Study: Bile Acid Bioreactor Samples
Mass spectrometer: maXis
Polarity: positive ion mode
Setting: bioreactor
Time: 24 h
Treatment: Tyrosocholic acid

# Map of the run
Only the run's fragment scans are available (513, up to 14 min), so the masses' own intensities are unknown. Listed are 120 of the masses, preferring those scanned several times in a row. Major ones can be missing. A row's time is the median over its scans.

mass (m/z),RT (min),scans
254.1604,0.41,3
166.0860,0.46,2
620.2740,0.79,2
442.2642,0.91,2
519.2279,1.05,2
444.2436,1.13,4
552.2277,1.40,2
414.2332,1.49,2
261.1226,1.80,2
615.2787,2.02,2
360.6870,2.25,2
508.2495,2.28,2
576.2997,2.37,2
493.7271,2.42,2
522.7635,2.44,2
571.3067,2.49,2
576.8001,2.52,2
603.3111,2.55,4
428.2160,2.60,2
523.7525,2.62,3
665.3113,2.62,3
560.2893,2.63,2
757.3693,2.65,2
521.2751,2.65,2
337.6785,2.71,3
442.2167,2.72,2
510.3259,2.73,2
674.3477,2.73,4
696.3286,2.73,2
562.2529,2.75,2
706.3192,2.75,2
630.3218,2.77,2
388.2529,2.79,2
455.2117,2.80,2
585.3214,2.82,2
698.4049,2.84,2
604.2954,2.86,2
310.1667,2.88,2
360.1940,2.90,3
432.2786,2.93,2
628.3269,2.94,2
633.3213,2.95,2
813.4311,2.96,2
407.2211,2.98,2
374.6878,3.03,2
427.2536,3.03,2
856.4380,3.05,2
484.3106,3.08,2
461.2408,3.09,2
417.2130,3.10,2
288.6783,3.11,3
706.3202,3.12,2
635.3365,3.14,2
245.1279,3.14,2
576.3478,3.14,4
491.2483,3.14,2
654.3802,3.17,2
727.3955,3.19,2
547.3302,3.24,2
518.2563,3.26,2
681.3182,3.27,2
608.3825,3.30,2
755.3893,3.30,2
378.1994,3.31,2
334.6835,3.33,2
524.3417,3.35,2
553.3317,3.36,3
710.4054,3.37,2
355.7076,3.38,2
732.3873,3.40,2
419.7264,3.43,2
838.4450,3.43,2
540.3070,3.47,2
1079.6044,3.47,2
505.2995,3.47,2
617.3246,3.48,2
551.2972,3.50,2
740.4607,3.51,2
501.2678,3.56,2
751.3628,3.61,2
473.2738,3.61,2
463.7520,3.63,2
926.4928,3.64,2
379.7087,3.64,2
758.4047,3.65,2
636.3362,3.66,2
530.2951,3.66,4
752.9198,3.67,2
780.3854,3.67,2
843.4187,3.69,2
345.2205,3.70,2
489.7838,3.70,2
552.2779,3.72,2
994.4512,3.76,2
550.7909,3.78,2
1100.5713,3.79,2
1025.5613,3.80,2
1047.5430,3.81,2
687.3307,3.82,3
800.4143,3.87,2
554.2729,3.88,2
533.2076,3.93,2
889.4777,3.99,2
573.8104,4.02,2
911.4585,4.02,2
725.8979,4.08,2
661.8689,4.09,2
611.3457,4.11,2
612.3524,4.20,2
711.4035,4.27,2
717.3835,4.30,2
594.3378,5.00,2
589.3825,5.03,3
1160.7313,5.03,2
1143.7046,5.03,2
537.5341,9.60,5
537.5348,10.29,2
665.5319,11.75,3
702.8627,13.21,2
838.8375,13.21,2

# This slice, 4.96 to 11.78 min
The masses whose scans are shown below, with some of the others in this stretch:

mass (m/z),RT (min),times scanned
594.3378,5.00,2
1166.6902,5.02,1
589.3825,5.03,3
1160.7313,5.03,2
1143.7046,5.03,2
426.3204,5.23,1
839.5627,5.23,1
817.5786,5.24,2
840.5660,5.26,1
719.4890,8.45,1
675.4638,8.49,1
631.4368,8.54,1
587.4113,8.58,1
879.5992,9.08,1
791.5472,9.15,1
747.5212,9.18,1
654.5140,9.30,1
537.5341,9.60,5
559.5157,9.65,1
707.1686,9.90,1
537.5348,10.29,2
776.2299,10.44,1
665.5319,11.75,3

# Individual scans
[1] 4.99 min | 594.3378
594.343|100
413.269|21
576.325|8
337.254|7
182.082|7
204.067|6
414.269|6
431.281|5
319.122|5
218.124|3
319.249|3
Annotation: Tentative: Tyr-CA (C33H49NO7, [M+Na]+), C1(C(C)CCC(=O)NC(Cc2ccc(O)cc2)C(=O)O)CCC2C3C(O)CC4CC(O)CCC4(C)C3CC(O)C12C, or a close isomer.
Peak formulas, by exact mass:
  594.343 = precursor
  576.325 = C33H47NNaO6+ (loss of H2O)
  319.249 = C17H35O5+
  204.067 = C11H10NO3+
  182.082 = C9H12NO3+

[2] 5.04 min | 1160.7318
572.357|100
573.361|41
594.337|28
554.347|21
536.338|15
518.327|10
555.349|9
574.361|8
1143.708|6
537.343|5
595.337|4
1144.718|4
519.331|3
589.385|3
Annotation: Elutes with scan 1, and together they fit one molecule, C33H49NO7, as [M+Na]+ there and [2M+NH4]+ here. The ion is then C66H102N3O14+.

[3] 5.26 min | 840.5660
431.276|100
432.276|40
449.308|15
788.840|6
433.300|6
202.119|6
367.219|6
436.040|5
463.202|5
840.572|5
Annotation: Ion formula C48H80NaO10+; adduct and structure open. The selected precursor is its M+1 isotope peak. (p = 0.96)

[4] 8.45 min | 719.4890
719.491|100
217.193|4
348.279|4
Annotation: [M+Na]+ of C36H72O12; a weak lead is CCCCCCCCCCCCCCCC(=O)OCCOCCOCCOCCOCCOCCOCCOCCOCCOCCO or something close to it. This ion alone may not settle the call. (p = 0.58)

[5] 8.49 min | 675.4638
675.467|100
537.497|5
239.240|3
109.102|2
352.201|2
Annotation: Best ion formula, uncertain: C34H68NaO11+. This ion alone may not settle the call.

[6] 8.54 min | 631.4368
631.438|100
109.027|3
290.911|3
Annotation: [M+Na]+ of C32H64O10; a weak lead is CCCCCCCCCCCCCCCC(=O)OCCOCCOCCOCCOCCOCCOCCOCCO or something close to it. This ion alone may not settle the call. (p = 0.68)

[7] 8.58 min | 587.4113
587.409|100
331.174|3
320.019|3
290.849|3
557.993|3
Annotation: Ion formula C30H60NaO9+; adduct and structure open. This ion alone may not settle the call.

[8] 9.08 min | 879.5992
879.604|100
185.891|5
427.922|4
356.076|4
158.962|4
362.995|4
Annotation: Best ion formula, uncertain: C44H88NaO15+. This ion alone may not settle the call.

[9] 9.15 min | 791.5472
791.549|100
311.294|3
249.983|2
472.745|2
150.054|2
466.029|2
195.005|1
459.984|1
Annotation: Likely formula C40H80O13 ([M+Na]+, ion C40H80NaO13+). This ion alone may not settle the call. (p = 0.80).
Peak formulas, by exact mass:
  791.549 = precursor
  311.294 = C20H39O2+

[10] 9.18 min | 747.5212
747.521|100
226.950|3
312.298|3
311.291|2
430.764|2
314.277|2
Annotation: Best ion formula, uncertain: C38H76NaO12+. A better scan would help confirm this.

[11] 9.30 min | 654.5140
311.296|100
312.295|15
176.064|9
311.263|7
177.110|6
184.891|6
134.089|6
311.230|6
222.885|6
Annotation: [M+NH4]+ of C34H68O10; a weak lead is CCCCCCCCCCCCCCCCCC(=O)OCCOCCOCCOCCOCCOCCOCCOCCO or something close to it. A better scan would help confirm this. (p = 0.50).
Peak formulas, by exact mass:
  311.296 = C20H39O2+

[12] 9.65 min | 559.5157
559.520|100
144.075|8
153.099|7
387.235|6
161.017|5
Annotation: Ion formula C34H68N2NaO2+; adduct and structure open. This ion alone may not settle the call.

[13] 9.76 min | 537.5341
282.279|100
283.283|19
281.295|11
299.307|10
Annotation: [M+H]+ of C34H68N2O2; a weak lead is N-[2-(hexadecanoylamino)ethyl]hexadecanamide, CCCCCCCCCCCCCCCC(=O)NCCNC(=O)CCCCCCCCCCCCCCC or something close to it. (p = 0.68).
Peak formulas, by exact mass:
  299.307 = C18H39N2O+
  282.279 = C18H36NO+
  281.295 = C18H37N2+

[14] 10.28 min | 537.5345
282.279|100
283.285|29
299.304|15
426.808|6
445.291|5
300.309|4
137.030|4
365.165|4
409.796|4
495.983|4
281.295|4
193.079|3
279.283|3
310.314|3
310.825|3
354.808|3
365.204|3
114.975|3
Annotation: [M+H]+ of C34H68N2O2; a weak lead is N-[2-(hexadecanoylamino)ethyl]hexadecanamide, CCCCCCCCCCCCCCCC(=O)NCCNC(=O)CCCCCCCCCCCCCCC or something close to it. (p = 0.59). Likely class: Fatty Acyls. A better scan would help confirm this.
Peak formulas, by exact mass:
  299.304 = C18H39N2O+
  282.279 = C18H36NO+

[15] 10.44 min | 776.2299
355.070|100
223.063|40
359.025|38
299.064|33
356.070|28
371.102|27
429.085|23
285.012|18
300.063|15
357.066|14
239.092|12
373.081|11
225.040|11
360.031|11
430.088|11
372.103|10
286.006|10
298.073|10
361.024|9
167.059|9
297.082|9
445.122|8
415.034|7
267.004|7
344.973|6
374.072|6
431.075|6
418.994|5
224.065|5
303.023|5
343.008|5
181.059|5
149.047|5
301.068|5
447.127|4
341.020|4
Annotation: Likely siloxane background ion. (p = 0.95)

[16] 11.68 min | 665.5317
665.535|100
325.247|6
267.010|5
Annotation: Likely formula C38H74O7 ([M+Na]+, ion C38H74NaO7+). A better scan would help confirm this. (p = 0.85)

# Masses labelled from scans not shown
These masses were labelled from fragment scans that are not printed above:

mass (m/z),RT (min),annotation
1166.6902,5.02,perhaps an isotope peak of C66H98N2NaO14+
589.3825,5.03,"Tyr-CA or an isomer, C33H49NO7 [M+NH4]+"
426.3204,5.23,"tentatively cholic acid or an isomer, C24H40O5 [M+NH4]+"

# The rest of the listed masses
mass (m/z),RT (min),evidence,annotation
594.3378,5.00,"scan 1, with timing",probably [M+Na]+ of the molecule that gives 589.3825 (Tyr-CA or an isomer)
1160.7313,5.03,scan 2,tentatively C66H102N3O14+ (the spectrum may be mixed)
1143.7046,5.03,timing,probably [2M+H]+ of the molecule that gives 589.3825 (Tyr-CA or an isomer)
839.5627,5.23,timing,probably [2M+Na]+ of the molecule that gives 426.3204 (tentatively cholic acid or an isomer)
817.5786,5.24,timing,probably [2M+H]+ of the molecule that gives 426.3204 (tentatively cholic acid or an isomer)
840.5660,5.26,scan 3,perhaps an isotope peak of C48H80NaO10+
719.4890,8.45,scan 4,"tentatively CCCCCCCCCCCCCCCC(=O)OCCOCCOCCOCCOCCOCCOCCOCCOCCOCCO or an isomer, C36H72O12 [M+Na]+, usually a lab contaminant"
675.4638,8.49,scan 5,tentatively C34H68NaO11+
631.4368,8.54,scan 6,"tentatively CCCCCCCCCCCCCCCC(=O)OCCOCCOCCOCCOCCOCCOCCOCCO or an isomer, C32H64O10 [M+Na]+, usually a lab contaminant"
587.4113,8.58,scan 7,probably C30H60NaO9+
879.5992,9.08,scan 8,tentatively C44H88NaO15+
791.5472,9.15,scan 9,probably C40H80O13 [M+Na]+
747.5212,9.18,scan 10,tentatively C38H76NaO12+
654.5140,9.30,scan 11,"tentatively CCCCCCCCCCCCCCCCCC(=O)OCCOCCOCCOCCOCCOCCOCCOCCO or an isomer, C34H68O10 [M+NH4]+, usually a lab contaminant"
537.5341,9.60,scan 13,"tentatively N-[2-(hexadecanoylamino)ethyl]hexadecanamide or an isomer, C34H68N2O2 [M+H]+, usually a lab contaminant"
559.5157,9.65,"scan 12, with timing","probably [M+Na]+ of the molecule that gives 537.5341 (tentatively N-[2-(hexadecanoylamino)ethyl]hexadecanamide or an isomer), usually a lab contaminant"
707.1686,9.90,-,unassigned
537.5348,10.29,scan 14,"tentatively N-[2-(hexadecanoylamino)ethyl]hexadecanamide or an isomer, C34H68N2O2 [M+H]+, usually a lab contaminant"
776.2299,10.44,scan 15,probably a siloxane background ion
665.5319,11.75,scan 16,probably C38H74O7 [M+Na]+

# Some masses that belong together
- At 5.03 min, 3 masses probably come from one molecule, Tyr-CA or an isomer (C33H49NO7): 589.3825 [M+NH4]+, 594.3378 [M+Na]+ and 1143.7046 [2M+H]+.
- At 5.23 min, 3 masses probably come from one molecule, tentatively cholic acid or an isomer (C24H40O5): 426.3204 [M+NH4]+, 817.5786 [2M+H]+ and 839.5627 [2M+Na]+.
- At 9.60 min, 2 masses probably come from one molecule, tentatively N-[2-(hexadecanoylamino)ethyl]hexadecanamide or an isomer (C34H68N2O2), usually a lab contaminant: 537.5341 [M+H]+ and 559.5157 [M+Na]+.